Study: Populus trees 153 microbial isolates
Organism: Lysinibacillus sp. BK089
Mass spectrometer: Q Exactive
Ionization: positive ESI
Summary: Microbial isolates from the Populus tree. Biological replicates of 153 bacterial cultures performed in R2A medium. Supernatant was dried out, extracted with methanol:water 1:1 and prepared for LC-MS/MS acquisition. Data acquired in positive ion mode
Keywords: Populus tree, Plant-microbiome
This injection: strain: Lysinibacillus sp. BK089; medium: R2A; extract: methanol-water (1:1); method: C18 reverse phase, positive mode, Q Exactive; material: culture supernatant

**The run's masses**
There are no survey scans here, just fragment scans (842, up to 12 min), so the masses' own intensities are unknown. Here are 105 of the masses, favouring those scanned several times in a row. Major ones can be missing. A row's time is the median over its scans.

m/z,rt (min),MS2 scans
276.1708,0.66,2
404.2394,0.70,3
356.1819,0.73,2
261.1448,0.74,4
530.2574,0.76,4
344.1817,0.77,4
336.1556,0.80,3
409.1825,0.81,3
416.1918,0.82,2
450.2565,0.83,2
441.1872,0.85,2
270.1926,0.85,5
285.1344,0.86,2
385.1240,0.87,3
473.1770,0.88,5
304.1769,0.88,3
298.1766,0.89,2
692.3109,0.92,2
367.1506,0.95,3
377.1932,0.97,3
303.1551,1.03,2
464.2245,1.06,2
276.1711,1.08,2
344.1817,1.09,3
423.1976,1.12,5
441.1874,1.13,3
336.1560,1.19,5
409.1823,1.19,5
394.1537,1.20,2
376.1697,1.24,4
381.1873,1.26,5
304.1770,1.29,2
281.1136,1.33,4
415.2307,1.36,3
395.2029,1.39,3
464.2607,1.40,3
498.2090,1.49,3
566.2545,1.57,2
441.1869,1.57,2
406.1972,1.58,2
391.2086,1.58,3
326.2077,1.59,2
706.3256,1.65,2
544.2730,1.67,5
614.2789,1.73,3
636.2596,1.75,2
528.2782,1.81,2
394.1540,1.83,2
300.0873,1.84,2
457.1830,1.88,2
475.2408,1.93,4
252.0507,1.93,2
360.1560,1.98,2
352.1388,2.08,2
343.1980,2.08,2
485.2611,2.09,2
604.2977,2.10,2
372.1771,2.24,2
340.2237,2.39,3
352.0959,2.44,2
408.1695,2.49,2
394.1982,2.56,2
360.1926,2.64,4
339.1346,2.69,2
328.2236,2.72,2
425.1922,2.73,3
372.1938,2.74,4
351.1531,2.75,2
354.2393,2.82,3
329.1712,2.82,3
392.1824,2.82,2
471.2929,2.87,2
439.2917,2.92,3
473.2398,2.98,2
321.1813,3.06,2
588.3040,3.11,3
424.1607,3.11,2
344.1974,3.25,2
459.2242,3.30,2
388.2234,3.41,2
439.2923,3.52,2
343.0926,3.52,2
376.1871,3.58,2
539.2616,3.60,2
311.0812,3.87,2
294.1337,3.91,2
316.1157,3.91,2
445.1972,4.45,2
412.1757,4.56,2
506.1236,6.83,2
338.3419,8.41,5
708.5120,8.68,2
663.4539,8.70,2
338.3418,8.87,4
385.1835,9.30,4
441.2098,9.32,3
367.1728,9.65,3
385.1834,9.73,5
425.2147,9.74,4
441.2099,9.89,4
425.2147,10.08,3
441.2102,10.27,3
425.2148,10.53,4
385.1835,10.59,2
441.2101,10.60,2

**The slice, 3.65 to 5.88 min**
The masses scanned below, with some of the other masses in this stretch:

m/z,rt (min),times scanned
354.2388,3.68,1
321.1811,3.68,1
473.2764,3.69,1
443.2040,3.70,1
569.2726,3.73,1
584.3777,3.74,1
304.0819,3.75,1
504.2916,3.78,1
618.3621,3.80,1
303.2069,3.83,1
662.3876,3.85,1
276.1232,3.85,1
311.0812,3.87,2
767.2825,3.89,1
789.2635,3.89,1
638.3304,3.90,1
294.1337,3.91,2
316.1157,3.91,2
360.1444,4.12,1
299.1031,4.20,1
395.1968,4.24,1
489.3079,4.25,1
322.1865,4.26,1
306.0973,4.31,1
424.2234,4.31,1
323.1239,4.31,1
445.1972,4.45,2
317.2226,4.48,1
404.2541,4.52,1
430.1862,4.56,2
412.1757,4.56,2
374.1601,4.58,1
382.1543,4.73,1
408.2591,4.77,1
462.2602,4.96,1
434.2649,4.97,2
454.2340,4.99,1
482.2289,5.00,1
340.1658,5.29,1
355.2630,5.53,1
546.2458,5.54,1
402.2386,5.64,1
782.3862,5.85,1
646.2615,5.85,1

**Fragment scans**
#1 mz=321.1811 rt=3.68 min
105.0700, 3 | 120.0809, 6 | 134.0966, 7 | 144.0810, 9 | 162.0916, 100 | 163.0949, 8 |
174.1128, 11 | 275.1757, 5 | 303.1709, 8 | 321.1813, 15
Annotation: Likely formula C17H24N2O4 ([M+H]+, ion C17H25N2O4+). (p = 0.96). Class: Carboxylic acids and derivatives.
Fragment ions: 321.1813 precursor; 303.1709 C17H23N2O3+ (loss of H2O); 275.1757 C16H23N2O2+ (loss of CH2O2); 174.1128 C8H16NO3+ (loss of C9H9NO); 162.0916 C10H12NO+ (loss of C7H13NO3); 144.0810 C10H10N+ (loss of C7H15NO4); 134.0966 C9H12N+ (loss of C8H13NO4)

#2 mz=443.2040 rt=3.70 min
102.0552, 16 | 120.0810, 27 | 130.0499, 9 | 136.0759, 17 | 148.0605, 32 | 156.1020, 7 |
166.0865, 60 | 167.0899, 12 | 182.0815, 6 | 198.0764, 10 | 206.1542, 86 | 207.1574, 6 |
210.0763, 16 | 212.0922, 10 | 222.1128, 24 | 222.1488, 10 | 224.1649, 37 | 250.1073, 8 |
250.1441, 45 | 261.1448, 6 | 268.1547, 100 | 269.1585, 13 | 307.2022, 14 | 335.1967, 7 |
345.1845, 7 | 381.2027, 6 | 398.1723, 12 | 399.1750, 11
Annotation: By mass alone: 156.1020 C8H14NO2+, 148.0605 C5H10NO4+, 136.0759 C8H10NO+, 130.0499 C5H8NO3+, 102.0552 C4H8NO2+. No formula scored well. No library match.

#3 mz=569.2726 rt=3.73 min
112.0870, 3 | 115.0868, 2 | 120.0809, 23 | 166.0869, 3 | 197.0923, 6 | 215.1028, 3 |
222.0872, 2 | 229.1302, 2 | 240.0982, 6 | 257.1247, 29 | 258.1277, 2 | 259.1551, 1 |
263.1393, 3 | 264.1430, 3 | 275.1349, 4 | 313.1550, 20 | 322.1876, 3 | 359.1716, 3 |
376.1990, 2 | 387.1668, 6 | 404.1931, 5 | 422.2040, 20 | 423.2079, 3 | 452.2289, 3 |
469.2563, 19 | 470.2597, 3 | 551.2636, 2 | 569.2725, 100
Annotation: Likely formula C28H36N6O7 ([M+H]+, ion C28H37N6O7+). (p = 1.00). Class: Polypeptides.
Fragment ions: 569.2725 precursor; 551.2636 C28H35N6O6+ (loss of H2O); 469.2563 C24H33N6O4+ (loss of C4H4O3); 452.2289 C24H30N5O4+ (loss of C4H7NO3); 422.2040 C19H28N5O6+ (loss of C9H9NO); 404.1931 C19H26N5O5+ (loss of C9H11NO2); 387.1668 C19H23N4O5+ (loss of C9H14N2O2); 376.1990 C18H26N5O4+ (loss of C10H11NO3); 359.1716 C18H23N4O4+; 313.1550 C18H21N2O3+; 275.1349 C10H19N4O5+; 263.1393 C14H19N2O3+; 257.1247 C10H17N4O4+; 240.0982 C10H14N3O4+; 229.1302 C9H17N4O3+; 222.0872 C10H12N3O3+; 215.1028 C9H15N2O4+; 197.0923 C9H13N2O3+; 166.0869 C9H12NO2+; 115.0868 C5H11N2O+; 112.0870 C5H10N3+

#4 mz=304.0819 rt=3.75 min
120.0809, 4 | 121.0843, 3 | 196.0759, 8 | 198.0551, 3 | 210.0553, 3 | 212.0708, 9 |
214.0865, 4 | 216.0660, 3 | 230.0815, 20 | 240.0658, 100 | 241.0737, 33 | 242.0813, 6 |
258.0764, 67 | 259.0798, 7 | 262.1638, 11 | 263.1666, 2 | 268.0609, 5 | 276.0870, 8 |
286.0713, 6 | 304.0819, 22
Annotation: Likely formula C15H13NO6 ([M+H]+, ion C15H14NO6+). (p = 0.95).
Fragment ions: 304.0819 precursor; 286.0713 C15H12NO5+ (loss of H2O); 276.0870 C14H14NO5+ (loss of CO); 268.0609 C15H10NO4+ (loss of 2 H2O); 258.0764 C14H12NO4+ (loss of CH2O2); 242.0813 C14H12NO3+ (loss of CH2O3); 241.0737 C14H11NO3+•; 240.0658 C14H10NO3+ (loss of CH2O2 + H2O); 230.0815 C13H12NO3+ (loss of C2H2O3); 212.0708 C13H10NO2+ (loss of C2H4O4); 196.0759 C13H10NO+ (loss of C2H4O5)

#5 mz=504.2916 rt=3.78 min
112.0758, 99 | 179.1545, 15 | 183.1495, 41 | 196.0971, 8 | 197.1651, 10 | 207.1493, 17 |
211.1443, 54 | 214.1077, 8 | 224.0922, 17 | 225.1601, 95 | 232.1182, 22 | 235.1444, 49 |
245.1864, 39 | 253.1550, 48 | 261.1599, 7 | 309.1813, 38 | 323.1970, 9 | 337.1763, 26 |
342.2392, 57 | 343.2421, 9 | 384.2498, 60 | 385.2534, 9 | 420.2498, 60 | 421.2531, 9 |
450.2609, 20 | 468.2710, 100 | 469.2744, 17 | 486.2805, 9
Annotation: Likely formula C23H41N3O9 ([M+H]+, ion C23H42N3O9+). (p = 0.95).
Fragment ions: 486.2805 C23H40N3O8+ (loss of H2O); 468.2710 C23H38N3O7+ (loss of 2 H2O); 450.2609 C23H36N3O6+ (loss of 3 H2O); 420.2498 C22H34N3O5+; 384.2498 C19H34N3O5+ (loss of C4H8O4); 342.2392 C17H32N3O4+ (loss of C6H10O5); 323.1970 C17H27N2O4+ (loss of C6H15NO5); 309.1813 C16H25N2O4+ (loss of C7H17NO5); 261.1599 C15H21N2O2+; 253.1550 C13H21N2O3+; 245.1864 C12H25N2O3+; 235.1444 C13H19N2O2+; 232.1182 C10H18NO5+; 225.1601 C12H21N2O2+; 224.0922 C11H14NO4+; 214.1077 C10H16NO4+; 211.1443 C11H19N2O2+; 207.1493 C12H19N2O+; 197.1651 C11H21N2O+; 196.0971 C10H14NO3+; 183.1495 C10H19N2O+; 179.1545 C11H19N2+; 112.0758 C6H10NO+

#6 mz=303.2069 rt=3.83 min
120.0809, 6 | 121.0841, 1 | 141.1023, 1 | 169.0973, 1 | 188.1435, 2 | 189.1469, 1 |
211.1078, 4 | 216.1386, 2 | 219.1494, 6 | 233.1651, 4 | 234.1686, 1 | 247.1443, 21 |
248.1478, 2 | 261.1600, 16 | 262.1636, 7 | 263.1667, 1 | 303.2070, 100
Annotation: Tentative composition C18H27N2O2+. (p = 0.63).
Fragment ions: 303.2070 precursor; 261.1600 C15H21N2O2+ (loss of C3H6); 247.1443 C14H19N2O2+ (loss of C4H8); 233.1651 C14H21N2O+ (loss of C4H6O); 219.1494 C13H19N2O+ (loss of C5H8O); 216.1386 C14H18NO+ (loss of C4H9NO); 188.1435 C13H18N+ (loss of C5H9NO2); 169.0973 C8H13N2O2+ (loss of C10H14); 141.1023 C7H13N2O+ (loss of C11H14O)

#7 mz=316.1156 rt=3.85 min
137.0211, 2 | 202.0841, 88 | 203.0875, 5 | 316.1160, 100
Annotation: Likely formula C15H19NO5 ([M+Na]+, ion C15H19NNaO5+). (p = 0.97).
Fragment ions: 316.1160 precursor; 202.0841 C10H13NNaO2+ (loss of C5H6O3)

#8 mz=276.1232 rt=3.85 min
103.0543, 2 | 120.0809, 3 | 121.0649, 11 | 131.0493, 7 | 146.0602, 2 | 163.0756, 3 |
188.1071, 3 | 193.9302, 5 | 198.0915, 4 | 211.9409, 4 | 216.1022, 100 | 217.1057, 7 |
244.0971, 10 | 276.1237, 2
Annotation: Likely formula C15H17NO4 ([M+H]+, ion C15H18NO4+). (p = 0.87). Class: Carboxylic acids and derivatives.
Ranked candidates for C15H17NO4 [M+H]+: COC(=O)C(Cc1ccccc1)N1C(=O)CC(C)C1=O (in silico) 0.18; COC(=O)C1(C)CC(=O)C(Cc2ccccc2)NC1=O 0.04; methyl 2-(2,6-dioxopiperidin-1-yl)-3-phenylpropanoate, COC(=O)C(Cc1ccccc1)N1C(=O)CCCC1=O 0.03; something else 0.75
Fragment ions: 276.1237 precursor; 244.0971 C14H14NO3+ (loss of CH4O); 216.1022 C13H14NO2+ (loss of C2H4O2); 198.0915 C13H12NO+ (loss of C2H6O3); 131.0493 C9H7O+ (loss of C6H11NO3); 121.0649 C8H9O+ (loss of C7H9NO3)

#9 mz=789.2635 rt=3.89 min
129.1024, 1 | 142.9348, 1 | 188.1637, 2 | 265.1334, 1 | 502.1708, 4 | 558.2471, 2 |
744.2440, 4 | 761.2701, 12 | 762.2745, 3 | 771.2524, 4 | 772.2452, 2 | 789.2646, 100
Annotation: Mass differences fit H2O to 771.2524, CO to 761.2701, CH3NO to 744.2440. No formula scored well. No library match.

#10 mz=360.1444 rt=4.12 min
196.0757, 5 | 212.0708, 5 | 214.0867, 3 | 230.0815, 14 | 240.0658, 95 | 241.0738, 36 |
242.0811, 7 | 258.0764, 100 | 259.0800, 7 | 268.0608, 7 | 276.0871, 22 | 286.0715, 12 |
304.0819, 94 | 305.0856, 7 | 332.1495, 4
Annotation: Likely formula C19H21NO6 ([M+H]+, ion C19H22NO6+). (p = 0.96).
Fragment ions: 332.1495 C18H22NO5+ (loss of CO); 304.0819 C15H14NO6+ (loss of C4H8); 286.0715 C15H12NO5+ (loss of C4H10O); 276.0871 C14H14NO5+ (loss of C5H8O); 258.0764 C14H12NO4+ (loss of C5H10O2); 242.0811 C14H12NO3+ (loss of C5H10O3); 241.0738 C14H11NO3+•; 240.0658 C14H10NO3+ (loss of C5H12O3); 230.0815 C13H12NO3+ (loss of C6H10O3); 212.0708 C13H10NO2+ (loss of C6H12O4); 196.0757 C13H10NO+ (loss of C6H12O5)

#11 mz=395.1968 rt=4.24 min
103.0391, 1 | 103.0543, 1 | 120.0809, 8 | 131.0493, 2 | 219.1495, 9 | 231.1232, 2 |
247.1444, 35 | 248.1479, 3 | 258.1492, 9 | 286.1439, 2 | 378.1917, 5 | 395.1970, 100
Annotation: [M+H]+ of C23H26N2O4; best candidate, uncertain: Brucine, COc1cc2c(cc1OC)C13CCN4CC5=CCOC6CC(=O)N2C1C6C5CC43. (p = 0.54).
Ranked candidates for C23H26N2O4 [M+H]+: Brucine, COc1cc2c(cc1OC)C13CCN4CC5=CCOC6CC(=O)N2C1C6C5CC43 0.54; something else 0.46
Fragment ions: 395.1970 precursor; 286.1439 C17H20NO3+ (loss of C6H7NO); 258.1492 C16H20NO2+ (loss of C7H7NO2); 247.1444 C14H19N2O2+ (loss of C9H8O2); 219.1495 C13H19N2O+ (loss of C10H8O3); 131.0493 C9H7O+; 103.0543 C8H7+

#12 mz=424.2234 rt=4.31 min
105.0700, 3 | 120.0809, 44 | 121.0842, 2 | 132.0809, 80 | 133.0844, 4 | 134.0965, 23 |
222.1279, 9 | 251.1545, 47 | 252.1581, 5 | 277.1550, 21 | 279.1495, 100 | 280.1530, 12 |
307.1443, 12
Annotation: Likely formula C24H29N3O4 ([M+H]+, ion C24H30N3O4+). (p = 0.85). Class: Carboxylic acids and derivatives.
Fragment ions: 307.1443 C19H19N2O2+ (loss of C5H11NO2); 279.1495 C18H19N2O+ (loss of C6H11NO3); 277.1550 C15H21N2O3+ (loss of C9H9NO); 251.1545 C17H19N2+ (loss of C7H11NO4); 222.1279 C16H16N+; 134.0965 C9H12N+; 132.0809 C9H10N+

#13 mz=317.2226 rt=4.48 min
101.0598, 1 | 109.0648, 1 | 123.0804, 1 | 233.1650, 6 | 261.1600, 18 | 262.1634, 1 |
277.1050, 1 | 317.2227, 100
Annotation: Tentative composition C19H29N2O2+. (p = 0.81).
Fragment ions: 317.2227 precursor; 261.1600 C15H21N2O2+ (loss of C4H8); 233.1650 C14H21N2O+ (loss of C5H8O); 123.0804 C8H11O+ (loss of C11H18N2O); 101.0598 C5H9O2+

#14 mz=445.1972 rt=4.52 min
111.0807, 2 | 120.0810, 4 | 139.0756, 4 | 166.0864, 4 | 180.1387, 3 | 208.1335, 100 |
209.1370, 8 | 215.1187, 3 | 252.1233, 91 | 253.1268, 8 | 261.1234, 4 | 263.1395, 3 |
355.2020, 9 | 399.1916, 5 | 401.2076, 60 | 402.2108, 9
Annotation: Likely formula C23H28N2O7 ([M+H]+, ion C23H29N2O7+). (p = 0.94). Class: Carboxylic acids and derivatives.
Fragment ions: 401.2076 C22H29N2O5+ (loss of CO2); 399.1916 C22H27N2O5+ (loss of CH2O2); 355.2020 C21H27N2O3+ (loss of C2H2O4); 261.1234 C14H17N2O3+ (loss of C9H12O4); 252.1233 C13H18NO4+ (loss of C10H11NO3); 208.1335 C12H18NO2+; 139.0756 C8H11O2+

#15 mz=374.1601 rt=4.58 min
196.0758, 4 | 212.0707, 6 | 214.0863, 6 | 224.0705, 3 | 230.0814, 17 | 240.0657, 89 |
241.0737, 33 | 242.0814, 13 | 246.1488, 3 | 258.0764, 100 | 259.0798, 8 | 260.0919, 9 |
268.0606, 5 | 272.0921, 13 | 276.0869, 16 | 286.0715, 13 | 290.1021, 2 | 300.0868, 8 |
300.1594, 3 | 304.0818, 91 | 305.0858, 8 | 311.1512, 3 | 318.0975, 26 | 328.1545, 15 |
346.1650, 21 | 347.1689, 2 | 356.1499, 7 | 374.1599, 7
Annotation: Likely formula C20H23NO6 ([M+H]+, ion C20H24NO6+). (p = 0.94).
Ranked candidates for C20H23NO6 [M+H]+: CCCCC1OC(CC(=O)O)Cc2cc3c(c(O)c21)C(=O)C=C(NC)C3=O 0.19; something else 0.81
Fragment ions: 374.1599 precursor; 356.1499 C20H22NO5+ (loss of H2O); 346.1650 C19H24NO5+ (loss of CO); 328.1545 C19H22NO4+ (loss of CH2O2); 318.0975 C16H16NO6+ (loss of C4H8); 304.0818 C15H14NO6+ (loss of C5H10); 300.0868 C16H14NO5+ (loss of C4H10O); 286.0715 C15H12NO5+ (loss of C5H12O); 276.0869 C14H14NO5+ (loss of C6H10O); 272.0921 C15H14NO4+ (loss of C5H10O2); 260.0919 C14H14NO4+ (loss of C6H10O2); 258.0764 C14H12NO4+ (loss of C6H12O2); 242.0814 C14H12NO3+ (loss of C6H12O3); 241.0737 C14H11NO3+•; 240.0657 C14H10NO3+ (loss of C6H14O3); 230.0814 C13H12NO3+ (loss of C7H12O3); 214.0863 C13H12NO2+ (loss of C7H12O4); 212.0707 C13H10NO2+ (loss of C7H14O4); 196.0758 C13H10NO+ (loss of C7H14O5)

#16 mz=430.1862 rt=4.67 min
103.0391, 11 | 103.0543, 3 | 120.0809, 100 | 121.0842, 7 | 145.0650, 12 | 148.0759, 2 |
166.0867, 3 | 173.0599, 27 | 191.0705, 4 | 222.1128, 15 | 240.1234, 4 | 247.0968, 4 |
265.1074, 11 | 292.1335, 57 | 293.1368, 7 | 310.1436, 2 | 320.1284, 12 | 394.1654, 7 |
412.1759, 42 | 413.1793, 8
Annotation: Likely formula C23H27NO7 ([M+H]+, ion C23H28NO7+). (p = 1.00). Class: Carboxylic acids and derivatives.
Fragment ions: 412.1759 C23H26NO6+ (loss of H2O); 394.1654 C23H24NO5+ (loss of 2 H2O); 320.1284 C20H18NO3+; 292.1335 C19H18NO2+ (loss of C4H10O5); 265.1074 C14H17O5+ (loss of C9H11NO2); 247.0968 C14H15O4+ (loss of C9H13NO3); 222.1128 C12H16NO3+; 173.0599 C11H9O2+; 145.0650 C10H9O+; 103.0391 C4H7O3+

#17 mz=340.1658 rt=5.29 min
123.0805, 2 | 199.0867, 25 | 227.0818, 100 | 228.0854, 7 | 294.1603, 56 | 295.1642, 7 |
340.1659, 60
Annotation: Tentatively Cc1nc(C(=O)NC(CC(C)C)C(=O)O)cc2c1[nH]c1ccccc12 or a related isomer (C19H21N3O3, [M+H]+). (p = 0.50). Class: Harmala alkaloids.
Fragment ions: 340.1659 precursor; 294.1603 C18H20N3O+ (loss of CH2O2); 227.0818 C13H11N2O2+ (loss of C6H11NO); 199.0867 C12H11N2O+ (loss of C7H11NO2)

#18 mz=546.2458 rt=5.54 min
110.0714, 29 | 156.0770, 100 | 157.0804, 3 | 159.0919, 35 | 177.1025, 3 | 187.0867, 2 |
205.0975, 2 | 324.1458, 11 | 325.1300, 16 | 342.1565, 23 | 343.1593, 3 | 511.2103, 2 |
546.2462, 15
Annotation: Likely formula C28H31N7O5 ([M+H]+, ion C28H32N7O5+). (p = 1.00). Class: Polypeptides.
Ranked candidates for C28H31N7O5 [M+H]+: NCC(=O)NC(Cc1ccccc1)C(=O)NC(Cc1c[nH]c2ccccc12)C(=O)NC(Cc1cnc[nH]1)C(=O)O (in silico) 0.24; something else 0.76
Fragment ions: 546.2462 precursor; 342.1565 C17H20N5O3+; 325.1300 C17H17N4O3+; 324.1458 C17H18N5O2+; 159.0919 C10H11N2+; 156.0770 C6H10N3O2+; 110.0714 C5H8N3+

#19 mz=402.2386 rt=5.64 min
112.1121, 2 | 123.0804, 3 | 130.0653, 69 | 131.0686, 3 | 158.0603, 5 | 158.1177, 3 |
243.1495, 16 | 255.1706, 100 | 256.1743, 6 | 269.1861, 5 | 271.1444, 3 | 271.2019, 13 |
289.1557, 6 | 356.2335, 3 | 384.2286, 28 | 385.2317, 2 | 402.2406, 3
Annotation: Likely formula C22H31N3O4 ([M+H]+, ion C22H32N3O4+). (p = 0.95). Class: Carboxylic acids and derivatives.
Fragment ions: 402.2406 precursor; 384.2286 C22H30N3O3+ (loss of H2O); 289.1557 C16H21N2O3+ (loss of C6H11NO); 271.2019 C14H27N2O3+ (loss of C8H5NO); 269.1861 C14H25N2O3+ (loss of C8H7NO); 255.1706 C13H23N2O3+ (loss of C9H9NO); 243.1495 C15H19N2O+ (loss of C7H13NO3); 158.0603 C10H8NO+; 130.0653 C9H8N+

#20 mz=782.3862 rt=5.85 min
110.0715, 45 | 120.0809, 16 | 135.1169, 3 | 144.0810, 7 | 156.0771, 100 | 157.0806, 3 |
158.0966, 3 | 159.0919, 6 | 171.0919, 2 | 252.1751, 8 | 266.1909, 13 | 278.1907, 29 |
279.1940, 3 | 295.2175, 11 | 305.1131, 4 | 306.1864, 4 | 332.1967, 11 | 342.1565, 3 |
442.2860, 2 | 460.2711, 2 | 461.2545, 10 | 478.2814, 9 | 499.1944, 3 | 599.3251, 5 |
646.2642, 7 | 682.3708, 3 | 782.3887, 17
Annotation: By mass alone: 159.0919 C10H11N2+, 156.0771 C6H10N3O2+, 144.0810 C10H10N+, 110.0715 C5H8N3+. No formula scored well. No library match.

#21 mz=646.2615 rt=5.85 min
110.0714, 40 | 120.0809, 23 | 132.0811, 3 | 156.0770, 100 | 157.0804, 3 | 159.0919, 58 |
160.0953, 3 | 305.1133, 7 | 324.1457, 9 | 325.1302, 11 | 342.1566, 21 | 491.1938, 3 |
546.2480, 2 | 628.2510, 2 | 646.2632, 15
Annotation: By mass alone: 159.0919 C10H11N2+, 156.0770 C6H10N3O2+, 110.0714 C5H8N3+. Candidate ion formulas, none certain: C31H40N3O12+ 0.36. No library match.

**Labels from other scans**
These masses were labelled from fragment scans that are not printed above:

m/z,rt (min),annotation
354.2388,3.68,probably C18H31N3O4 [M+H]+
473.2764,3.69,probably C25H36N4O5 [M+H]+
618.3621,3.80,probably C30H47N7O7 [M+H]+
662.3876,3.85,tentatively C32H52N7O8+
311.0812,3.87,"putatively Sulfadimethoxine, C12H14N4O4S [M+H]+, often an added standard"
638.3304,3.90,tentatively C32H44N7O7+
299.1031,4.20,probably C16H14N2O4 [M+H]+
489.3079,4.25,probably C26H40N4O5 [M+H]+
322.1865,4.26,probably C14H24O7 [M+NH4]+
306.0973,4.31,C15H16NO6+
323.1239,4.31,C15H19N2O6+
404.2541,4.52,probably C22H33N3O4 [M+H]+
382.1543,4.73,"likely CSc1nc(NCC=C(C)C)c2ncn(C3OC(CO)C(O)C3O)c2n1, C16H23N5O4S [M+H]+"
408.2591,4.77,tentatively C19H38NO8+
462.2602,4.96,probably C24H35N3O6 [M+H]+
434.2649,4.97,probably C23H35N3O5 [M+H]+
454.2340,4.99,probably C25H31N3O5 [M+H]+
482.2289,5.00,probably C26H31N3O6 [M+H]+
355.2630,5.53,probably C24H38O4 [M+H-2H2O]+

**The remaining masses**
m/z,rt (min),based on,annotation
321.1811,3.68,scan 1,probably C17H24N2O4 [M+H]+
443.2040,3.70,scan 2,unlabelled
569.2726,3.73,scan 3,probably C28H36N6O7 [M+H]+
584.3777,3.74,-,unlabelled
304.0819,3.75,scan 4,probably C15H13NO6 [M+H]+
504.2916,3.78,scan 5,probably C23H41N3O9 [M+H]+
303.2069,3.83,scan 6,tentatively C18H27N2O2+
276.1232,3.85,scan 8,probably C15H17NO4 [M+H]+
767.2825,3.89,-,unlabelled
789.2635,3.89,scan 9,unlabelled
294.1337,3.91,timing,probably [M+H]+ of the molecule that gives 316.1157 (C15H19NO5)
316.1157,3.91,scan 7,probably C15H19NO5 [M+Na]+
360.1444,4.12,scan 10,probably C19H21NO6 [M+H]+
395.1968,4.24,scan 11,"tentatively Brucine, C23H26N2O4 [M+H]+"
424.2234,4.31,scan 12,probably C24H29N3O4 [M+H]+
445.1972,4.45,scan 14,probably C23H28N2O7 [M+H]+
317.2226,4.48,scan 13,tentatively C19H29N2O2+
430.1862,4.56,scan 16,probably C23H27NO7 [M+H]+
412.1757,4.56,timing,probably [M+H-H2O]+ of the molecule that gives 430.1862 (C23H27NO7)
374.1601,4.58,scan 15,probably C20H23NO6 [M+H]+
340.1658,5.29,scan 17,"tentatively Cc1nc(C(=O)NC(CC(C)C)C(=O)O)cc2c1[nH]c1ccccc12 or an isomer, C19H21N3O3 [M+H]+"
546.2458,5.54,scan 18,probably C28H31N7O5 [M+H]+
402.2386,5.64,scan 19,probably C22H31N3O4 [M+H]+
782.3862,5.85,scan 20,unlabelled
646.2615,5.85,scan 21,unlabelled

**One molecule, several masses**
- At 3.91 min, 2 masses probably come from one molecule, C15H19NO5: 316.1157 [M+Na]+ and 294.1337 [M+H]+.
- At 4.56 min, 2 masses probably come from one molecule, C23H27NO7: 430.1862 [M+H]+ and 412.1757 [M+H-H2O]+.